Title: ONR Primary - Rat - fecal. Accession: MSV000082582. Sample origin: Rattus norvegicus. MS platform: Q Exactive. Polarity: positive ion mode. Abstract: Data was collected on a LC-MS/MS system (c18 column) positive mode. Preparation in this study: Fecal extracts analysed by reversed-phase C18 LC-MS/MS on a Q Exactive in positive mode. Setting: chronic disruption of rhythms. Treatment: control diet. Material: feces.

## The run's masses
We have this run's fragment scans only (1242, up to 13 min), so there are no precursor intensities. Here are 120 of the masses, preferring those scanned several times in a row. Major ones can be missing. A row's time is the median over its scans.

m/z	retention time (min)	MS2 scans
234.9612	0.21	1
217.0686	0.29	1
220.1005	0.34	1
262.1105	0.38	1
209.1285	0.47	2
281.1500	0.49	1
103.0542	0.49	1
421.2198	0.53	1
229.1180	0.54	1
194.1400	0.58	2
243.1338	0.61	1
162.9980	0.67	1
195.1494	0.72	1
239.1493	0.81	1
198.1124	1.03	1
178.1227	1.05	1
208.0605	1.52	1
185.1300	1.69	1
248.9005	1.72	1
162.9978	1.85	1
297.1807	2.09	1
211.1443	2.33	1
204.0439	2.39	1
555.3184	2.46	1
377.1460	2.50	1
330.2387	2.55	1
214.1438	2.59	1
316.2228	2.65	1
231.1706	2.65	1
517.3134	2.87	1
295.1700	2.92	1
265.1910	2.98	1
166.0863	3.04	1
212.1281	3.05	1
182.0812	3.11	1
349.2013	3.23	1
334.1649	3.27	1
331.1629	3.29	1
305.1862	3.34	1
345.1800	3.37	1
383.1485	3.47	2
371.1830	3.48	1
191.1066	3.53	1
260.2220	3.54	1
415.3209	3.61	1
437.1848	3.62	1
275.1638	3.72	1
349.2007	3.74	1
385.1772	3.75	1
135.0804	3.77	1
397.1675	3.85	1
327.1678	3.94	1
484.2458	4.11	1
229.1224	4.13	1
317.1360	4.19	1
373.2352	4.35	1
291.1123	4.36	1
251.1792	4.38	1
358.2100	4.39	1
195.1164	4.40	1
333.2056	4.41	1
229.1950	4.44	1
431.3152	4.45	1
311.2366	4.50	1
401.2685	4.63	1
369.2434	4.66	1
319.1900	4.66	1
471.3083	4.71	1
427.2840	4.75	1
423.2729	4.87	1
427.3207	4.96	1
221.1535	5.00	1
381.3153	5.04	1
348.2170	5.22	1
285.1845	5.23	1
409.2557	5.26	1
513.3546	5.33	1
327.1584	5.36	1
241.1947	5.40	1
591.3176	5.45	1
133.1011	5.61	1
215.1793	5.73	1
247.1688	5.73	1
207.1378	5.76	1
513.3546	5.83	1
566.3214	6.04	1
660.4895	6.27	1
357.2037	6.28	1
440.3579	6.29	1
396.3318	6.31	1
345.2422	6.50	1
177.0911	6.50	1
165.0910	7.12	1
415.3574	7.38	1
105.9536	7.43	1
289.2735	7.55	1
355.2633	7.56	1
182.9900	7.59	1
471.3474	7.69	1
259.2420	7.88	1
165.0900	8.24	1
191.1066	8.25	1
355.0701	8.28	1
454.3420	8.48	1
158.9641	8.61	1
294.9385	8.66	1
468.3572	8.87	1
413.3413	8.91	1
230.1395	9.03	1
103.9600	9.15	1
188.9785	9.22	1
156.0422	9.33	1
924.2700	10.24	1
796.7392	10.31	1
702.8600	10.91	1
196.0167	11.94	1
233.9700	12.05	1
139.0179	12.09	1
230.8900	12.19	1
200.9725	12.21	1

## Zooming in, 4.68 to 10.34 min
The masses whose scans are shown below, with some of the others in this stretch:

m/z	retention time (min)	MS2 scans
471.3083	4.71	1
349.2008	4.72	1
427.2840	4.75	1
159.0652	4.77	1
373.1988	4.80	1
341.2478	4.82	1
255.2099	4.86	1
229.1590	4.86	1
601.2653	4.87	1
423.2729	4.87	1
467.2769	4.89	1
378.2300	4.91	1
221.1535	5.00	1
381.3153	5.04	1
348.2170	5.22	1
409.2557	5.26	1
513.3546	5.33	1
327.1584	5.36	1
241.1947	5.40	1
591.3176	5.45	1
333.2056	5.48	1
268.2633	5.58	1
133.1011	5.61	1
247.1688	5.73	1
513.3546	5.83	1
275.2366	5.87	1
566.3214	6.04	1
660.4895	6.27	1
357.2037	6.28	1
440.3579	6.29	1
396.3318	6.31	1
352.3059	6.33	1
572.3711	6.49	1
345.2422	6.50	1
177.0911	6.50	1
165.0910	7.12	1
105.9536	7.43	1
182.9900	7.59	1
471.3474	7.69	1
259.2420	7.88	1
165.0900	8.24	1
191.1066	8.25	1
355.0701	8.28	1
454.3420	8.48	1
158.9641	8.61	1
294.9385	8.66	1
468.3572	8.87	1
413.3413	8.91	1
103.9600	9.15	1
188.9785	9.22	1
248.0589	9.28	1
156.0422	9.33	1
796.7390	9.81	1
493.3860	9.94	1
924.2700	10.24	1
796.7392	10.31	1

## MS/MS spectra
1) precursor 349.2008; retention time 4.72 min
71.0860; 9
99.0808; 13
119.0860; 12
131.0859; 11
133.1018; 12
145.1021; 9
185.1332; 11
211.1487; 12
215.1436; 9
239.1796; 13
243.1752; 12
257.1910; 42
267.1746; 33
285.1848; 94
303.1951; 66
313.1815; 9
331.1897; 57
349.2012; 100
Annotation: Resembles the [M+H]+ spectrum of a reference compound (C=CC1(C)CC(O)C2(CCC3C(C)(C(=O)O)CCCC3(C)C2=O)C1, m/z 335.2217); the precursor differs by +O -H2. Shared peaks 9, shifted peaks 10. Likely C20H28O5, observed as [M+H]+. Treat the relationship as a lead only.
Peak formulas, by exact mass: 119.0860 C9H11+; 131.0859 C10H11+; 133.1018 C10H13+; 145.1021 C11H13+; 211.1487 C16H19+; 243.1752 C17H23O+; 257.1910 C18H25O+; 267.1746 C19H23O+; 285.1848 C19H25O2+; 303.1951 C19H27O3+; 313.1815 C20H25O3+; 331.1897 C20H27O4+; 349.2012 C20H29O5+ precursor

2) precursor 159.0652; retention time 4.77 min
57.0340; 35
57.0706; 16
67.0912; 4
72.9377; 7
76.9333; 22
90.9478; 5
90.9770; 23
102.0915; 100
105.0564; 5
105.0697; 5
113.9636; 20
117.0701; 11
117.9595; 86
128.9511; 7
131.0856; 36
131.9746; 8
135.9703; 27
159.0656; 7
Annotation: Tentative composition C7H11O4+. The call may need more than this one scan.

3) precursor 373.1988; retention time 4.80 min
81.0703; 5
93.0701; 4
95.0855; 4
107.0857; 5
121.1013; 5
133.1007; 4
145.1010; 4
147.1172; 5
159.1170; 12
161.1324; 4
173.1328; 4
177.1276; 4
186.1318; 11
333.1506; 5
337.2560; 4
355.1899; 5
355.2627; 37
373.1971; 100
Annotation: Likely formula C20H30O5 ([M+Na]+, ion C20H30NaO5+).
Peak formulas, by exact mass: 81.0703 C6H9+; 93.0701 C7H9+; 95.0855 C7H11+; 107.0857 C8H11+; 121.1013 C9H13+; 133.1007 C10H13+; 145.1010 C11H13+; 147.1172 C11H15+; 159.1170 C12H15+; 161.1324 C12H17+; 173.1328 C13H17+; 177.1276 C12H17O+; 355.1899 C20H28NaO4+; 373.1971 C20H30NaO5+ precursor

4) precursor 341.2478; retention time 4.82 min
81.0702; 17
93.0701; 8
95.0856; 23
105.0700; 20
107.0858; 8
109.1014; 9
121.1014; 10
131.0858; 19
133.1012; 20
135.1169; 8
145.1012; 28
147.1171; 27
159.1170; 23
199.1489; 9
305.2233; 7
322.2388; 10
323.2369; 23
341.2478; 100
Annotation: Composition C23H33O2+; not identified further. This scan alone may not settle the call.
Peak formulas, by exact mass: 81.0702 C6H9+; 93.0701 C7H9+; 95.0856 C7H11+; 105.0700 C8H9+; 107.0858 C8H11+; 109.1014 C8H13+; 121.1014 C9H13+; 131.0858 C10H11+; 133.1012 C10H13+; 135.1169 C10H15+; 145.1012 C11H13+; 147.1171 C11H15+; 159.1170 C12H15+; 199.1489 C15H19+; 323.2369 C23H31O+; 341.2478 C23H33O2+ precursor

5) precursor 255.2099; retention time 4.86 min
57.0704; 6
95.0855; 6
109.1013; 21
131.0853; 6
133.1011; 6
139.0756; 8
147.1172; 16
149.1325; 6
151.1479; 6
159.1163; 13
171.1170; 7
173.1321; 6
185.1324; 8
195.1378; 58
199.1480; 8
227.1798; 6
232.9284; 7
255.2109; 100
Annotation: Composition C19H27+; not identified further.
Peak formulas, by exact mass: 57.0704 C4H9+; 95.0855 C7H11+; 109.1013 C8H13+; 131.0853 C10H11+; 133.1011 C10H13+; 147.1172 C11H15+; 149.1325 C11H17+; 151.1479 C11H19+; 159.1163 C12H15+; 171.1170 C13H15+; 173.1321 C13H17+; 185.1324 C14H17+; 199.1480 C15H19+; 227.1798 C17H23+; 255.2109 C19H27+ precursor

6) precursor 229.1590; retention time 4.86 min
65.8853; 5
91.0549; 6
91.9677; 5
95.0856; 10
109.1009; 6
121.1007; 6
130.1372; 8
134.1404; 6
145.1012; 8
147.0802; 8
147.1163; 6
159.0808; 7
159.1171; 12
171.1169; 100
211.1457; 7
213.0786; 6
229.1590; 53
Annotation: Composition C16H21O+; not identified further. This scan alone may not settle the call.
Peak formulas, by exact mass: 91.0549 C7H7+; 95.0856 C7H11+; 109.1009 C8H13+; 121.1007 C9H13+; 145.1012 C11H13+; 147.0802 C10H11O+; 147.1163 C11H15+; 159.0808 C11H11O+; 159.1171 C12H15+; 171.1169 C13H15+; 229.1590 C16H21O+ precursor

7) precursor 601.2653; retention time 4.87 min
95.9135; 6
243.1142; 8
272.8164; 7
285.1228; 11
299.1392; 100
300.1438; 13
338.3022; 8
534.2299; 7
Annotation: Likely formula C33H36N4O7 ([M+H]+, ion C33H37N4O7+). Likely class: Tetrapyrroles and derivatives.
Structure candidates for C33H36N4O7 [M+H]+, most likely first: C=CC1=C(C)C(=Cc2[nH]c(Cc3[nH]c(C=C4NC(=O)C(C)=C4C=C)c(C)c3CCC(=O)O)c(CCC(=O)O)c2C)[NH+]([O-])C1=O 0.05; C=CC1=C(C)C(=Cc2[nH]c(Cc3[nH]c(C4OC45NC(=O)C(C)=C5C=C)c(C)c3CCC(=O)O)c(CCC(=O)O)c2C)NC1=O 0.04; C=CC1=C(C)C(=Cc2[nH]c(Cc3[nH]c(C=C4NC(=O)C(C)=C4C4CO4)c(C)c3CCC(=O)O)c(CCC(=O)O)c2C)NC1=O (in silico) 0.04; not listed 0.87
Peak formulas, by exact mass: 243.1142 C14H15N2O2+; 285.1228 C16H17N2O3+; 299.1392 C17H19N2O3+

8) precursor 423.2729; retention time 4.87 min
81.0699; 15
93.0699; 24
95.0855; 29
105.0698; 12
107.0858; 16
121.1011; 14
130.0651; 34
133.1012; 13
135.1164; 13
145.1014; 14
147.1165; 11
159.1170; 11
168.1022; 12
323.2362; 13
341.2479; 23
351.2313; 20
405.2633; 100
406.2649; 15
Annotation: Likely formula C24H38O6 ([M+H]+, ion C24H39O6+). This scan alone may not settle the call.
Peak formulas, by exact mass: 81.0699 C6H9+; 93.0699 C7H9+; 95.0855 C7H11+; 105.0698 C8H9+; 107.0858 C8H11+; 121.1011 C9H13+; 133.1012 C10H13+; 135.1164 C10H15+; 145.1014 C11H13+; 147.1165 C11H15+; 159.1170 C12H15+; 323.2362 C23H31O+; 341.2479 C23H33O2+; 351.2313 C24H31O2+; 405.2633 C24H37O5+

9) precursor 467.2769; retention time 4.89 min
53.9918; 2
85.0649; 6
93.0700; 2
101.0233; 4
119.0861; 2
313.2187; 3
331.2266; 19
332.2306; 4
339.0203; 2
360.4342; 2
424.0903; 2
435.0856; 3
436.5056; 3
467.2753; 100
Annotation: Tentative composition C27H40NaO5+.
Peak formulas, by exact mass: 85.0649 C5H9O+; 93.0700 C7H9+; 101.0233 C4H5O3+; 119.0861 C9H11+; 331.2266 C21H31O3+; 467.2753 C27H40NaO5+ precursor

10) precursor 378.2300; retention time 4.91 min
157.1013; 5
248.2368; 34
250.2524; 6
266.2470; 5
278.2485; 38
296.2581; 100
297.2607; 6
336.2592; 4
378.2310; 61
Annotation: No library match. Formula candidates: C18H36NO5S+, score 0.36. Fragments with one fitting formula: 157.1013 C12H13+.

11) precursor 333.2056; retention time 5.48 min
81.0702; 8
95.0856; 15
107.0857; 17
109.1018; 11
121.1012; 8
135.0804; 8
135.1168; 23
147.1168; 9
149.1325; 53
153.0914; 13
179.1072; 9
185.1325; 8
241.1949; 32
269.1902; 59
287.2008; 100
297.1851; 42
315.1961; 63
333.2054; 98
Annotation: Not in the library, but it fragments like Steviol (C=C1CC23CCC4C(C)(C(=O)O)CCCC4(C)C2CCC1(O)C3) offset by +13.9793 = +O -H2. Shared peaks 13, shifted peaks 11. Ion C20H29O4+, neutral C20H28O4. The scaffold is a hypothesis.
Peak formulas, by exact mass: 81.0702 C6H9+; 95.0856 C7H11+; 107.0857 C8H11+; 109.1018 C8H13+; 121.1012 C9H13+; 135.0804 C9H11O+; 135.1168 C10H15+; 147.1168 C11H15+; 149.1325 C11H17+; 153.0914 C9H13O2+; 179.1072 C11H15O2+; 185.1325 C14H17+; 241.1949 C18H25+; 269.1902 C19H25O+; 287.2008 C19H27O2+; 297.1851 C20H25O2+; 315.1961 C20H27O3+; 333.2054 C20H29O4+ precursor

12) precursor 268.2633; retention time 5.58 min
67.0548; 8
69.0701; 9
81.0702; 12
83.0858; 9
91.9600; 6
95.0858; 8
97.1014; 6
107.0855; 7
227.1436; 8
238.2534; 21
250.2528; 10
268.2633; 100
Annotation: Composition C17H34NO+; not identified further.
Peak formulas, by exact mass: 67.0548 C5H7+; 69.0701 C5H9+; 81.0702 C6H9+; 83.0858 C6H11+; 95.0858 C7H11+; 97.1014 C7H13+; 107.0855 C8H11+; 238.2534 C16H32N+; 250.2528 C17H32N+; 268.2633 C17H34NO+ precursor

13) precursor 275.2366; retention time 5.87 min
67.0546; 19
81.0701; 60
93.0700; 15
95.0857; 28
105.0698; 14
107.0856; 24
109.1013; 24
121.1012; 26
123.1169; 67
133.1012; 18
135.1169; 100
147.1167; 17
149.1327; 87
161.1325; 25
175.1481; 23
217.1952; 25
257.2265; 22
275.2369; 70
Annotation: Composition C19H31O+; not identified further.
Peak formulas, by exact mass: 67.0546 C5H7+; 81.0701 C6H9+; 93.0700 C7H9+; 95.0857 C7H11+; 105.0698 C8H9+; 107.0856 C8H11+; 109.1013 C8H13+; 121.1012 C9H13+; 123.1169 C9H15+; 133.1012 C10H13+; 135.1169 C10H15+; 147.1167 C11H15+; 149.1327 C11H17+; 161.1325 C12H17+; 175.1481 C13H19+; 217.1952 C16H25+; 257.2265 C19H29+; 275.2369 C19H31O+ precursor

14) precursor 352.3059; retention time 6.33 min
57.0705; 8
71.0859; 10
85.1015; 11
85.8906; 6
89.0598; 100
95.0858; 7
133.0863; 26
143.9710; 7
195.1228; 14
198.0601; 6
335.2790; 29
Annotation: Likely formula C18H38O5 ([M+NH4]+, ion C18H42NO5+). Likely class: Organooxygen compounds.
Structure candidates for C18H38O5 [M+NH4]+, most likely first: 2-[2-[2-(2-decoxyethoxy)ethoxy]ethoxy]ethanol, CCCCCCCCCCOCCOCCOCCOCCO 0.37; 2-[2-[2-[2-(8-methylnonoxy)ethoxy]ethoxy]ethoxy]ethanol, CC(C)CCCCCCCOCCOCCOCCOCCO 0.05; not listed 0.58
Peak formulas, by exact mass: 57.0705 C4H9+; 71.0859 C5H11+; 85.1015 C6H13+; 95.0858 C7H11+; 195.1228 C8H19O5+; 335.2790 C18H39O5+

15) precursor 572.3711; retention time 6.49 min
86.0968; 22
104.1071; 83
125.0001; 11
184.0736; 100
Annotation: Level 3: LPC 22:4 | C30H54NO7P | [M+H]+.
Peak formulas, by exact mass: 86.0968 C5H12N+; 104.1071 C5H14NO+; 125.0001 C2H6O4P+; 184.0736 C5H15NO4P+

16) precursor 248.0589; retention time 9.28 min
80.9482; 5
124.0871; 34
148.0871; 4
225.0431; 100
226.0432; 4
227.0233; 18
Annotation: Likely siloxane background ion.

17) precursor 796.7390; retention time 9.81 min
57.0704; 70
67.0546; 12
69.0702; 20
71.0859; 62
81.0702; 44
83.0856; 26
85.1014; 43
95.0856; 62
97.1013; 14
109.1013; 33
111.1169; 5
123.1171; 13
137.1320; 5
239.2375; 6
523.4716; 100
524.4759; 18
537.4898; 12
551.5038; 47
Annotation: Level 3: TG 46:0 | C49H94O6 | [M+NH4]+. Only the total of carbons and double bonds is known.
Peak formulas, by exact mass: 57.0704 C4H9+; 67.0546 C5H7+; 69.0702 C5H9+; 71.0859 C5H11+; 81.0702 C6H9+; 83.0856 C6H11+; 85.1014 C6H13+; 95.0856 C7H11+; 97.1013 C7H13+; 109.1013 C8H13+; 111.1169 C8H15+; 123.1171 C9H15+; 137.1320 C10H17+; 239.2375 C16H31O+; 523.4716 C33H63O4+; 537.4898 C34H65O4+; 551.5038 C35H67O4+

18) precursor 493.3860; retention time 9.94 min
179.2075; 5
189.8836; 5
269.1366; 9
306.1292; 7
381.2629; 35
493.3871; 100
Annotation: Tentative composition C28H54NaO5+.
Structure candidates for C28H54O5 [M+Na]+, most likely first: hexadecyl 2-(2-octan-4-yloxy-2-oxoethoxy)acetate, CCCCCCCCCCCCCCCCOC(=O)COCC(=O)OC(CCC)CCCC 0.10; not listed 0.90
Peak formulas, by exact mass: 269.1366 C12H22NaO5+; 381.2629 C20H38NaO5+; 493.3871 C28H54NaO5+ precursor

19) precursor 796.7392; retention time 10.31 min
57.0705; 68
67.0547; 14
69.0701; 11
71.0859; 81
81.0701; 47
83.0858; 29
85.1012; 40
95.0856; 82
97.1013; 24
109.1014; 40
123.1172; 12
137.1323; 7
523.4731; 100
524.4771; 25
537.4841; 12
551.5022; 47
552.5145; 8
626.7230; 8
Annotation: Lipid: TG 46:0 (C49H94O6, [M+NH4]+).
Peak formulas, by exact mass: 57.0705 C4H9+; 67.0547 C5H7+; 69.0701 C5H9+; 71.0859 C5H11+; 81.0701 C6H9+; 83.0858 C6H11+; 85.1012 C6H13+; 95.0856 C7H11+; 97.1013 C7H13+; 109.1014 C8H13+; 123.1172 C9H15+; 137.1323 C10H17+; 523.4731 C33H63O4+; 551.5022 C35H67O4+

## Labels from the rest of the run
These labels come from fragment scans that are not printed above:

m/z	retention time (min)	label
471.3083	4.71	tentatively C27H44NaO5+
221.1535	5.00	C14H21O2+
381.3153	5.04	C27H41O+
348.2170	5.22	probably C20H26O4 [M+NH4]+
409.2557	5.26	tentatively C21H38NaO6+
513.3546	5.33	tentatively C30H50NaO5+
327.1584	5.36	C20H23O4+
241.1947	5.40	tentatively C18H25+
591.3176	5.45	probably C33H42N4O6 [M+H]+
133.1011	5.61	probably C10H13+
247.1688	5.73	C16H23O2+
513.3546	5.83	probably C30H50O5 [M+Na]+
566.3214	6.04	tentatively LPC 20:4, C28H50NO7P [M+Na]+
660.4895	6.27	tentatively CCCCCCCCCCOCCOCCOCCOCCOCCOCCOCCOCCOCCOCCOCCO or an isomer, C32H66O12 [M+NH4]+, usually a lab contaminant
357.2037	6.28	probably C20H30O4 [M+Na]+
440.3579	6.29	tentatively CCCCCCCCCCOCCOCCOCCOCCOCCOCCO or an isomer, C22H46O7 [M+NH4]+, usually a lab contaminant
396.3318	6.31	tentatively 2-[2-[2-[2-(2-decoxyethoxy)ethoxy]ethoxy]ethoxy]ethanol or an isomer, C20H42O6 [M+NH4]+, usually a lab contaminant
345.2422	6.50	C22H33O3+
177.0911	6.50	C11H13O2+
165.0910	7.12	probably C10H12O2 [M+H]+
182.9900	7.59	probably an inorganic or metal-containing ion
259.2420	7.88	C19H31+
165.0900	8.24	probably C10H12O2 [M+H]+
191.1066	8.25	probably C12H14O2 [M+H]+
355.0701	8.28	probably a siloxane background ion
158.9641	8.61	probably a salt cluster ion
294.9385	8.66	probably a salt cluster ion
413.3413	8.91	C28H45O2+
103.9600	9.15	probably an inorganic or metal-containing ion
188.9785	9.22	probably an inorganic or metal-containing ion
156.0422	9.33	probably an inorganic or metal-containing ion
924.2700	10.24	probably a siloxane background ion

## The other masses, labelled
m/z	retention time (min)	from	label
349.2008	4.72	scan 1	probably C20H28O5 [M+H]+
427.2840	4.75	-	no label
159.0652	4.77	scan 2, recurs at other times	tentatively C7H11O4+ (perhaps background, or a peak's tail)
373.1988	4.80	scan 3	probably C20H30O5 [M+Na]+
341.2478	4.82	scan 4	probably C23H33O2+
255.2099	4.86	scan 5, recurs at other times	C19H27+ (perhaps background, or a peak's tail)
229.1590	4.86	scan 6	probably C16H21O+
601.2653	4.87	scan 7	probably C33H36N4O7 [M+H]+
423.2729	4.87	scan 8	probably C24H38O6 [M+H]+
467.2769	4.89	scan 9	tentatively C27H40NaO5+
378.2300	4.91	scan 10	no label
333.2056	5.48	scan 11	C20H29O4+
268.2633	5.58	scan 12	C17H34NO+
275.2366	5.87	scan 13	C19H31O+
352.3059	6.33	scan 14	probably C18H38O5 [M+NH4]+, in a PEG-type series, so probably a contaminant
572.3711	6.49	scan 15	LPC 22:4, C30H54NO7P [M+H]+
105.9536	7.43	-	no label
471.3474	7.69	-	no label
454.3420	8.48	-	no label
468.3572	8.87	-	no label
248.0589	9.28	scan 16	probably a siloxane background ion
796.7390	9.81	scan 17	TG 46:0, C49H94O6 [M+NH4]+
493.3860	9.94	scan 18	tentatively C28H54NaO5+
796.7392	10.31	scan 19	TG 46:0, C49H94O6 [M+NH4]+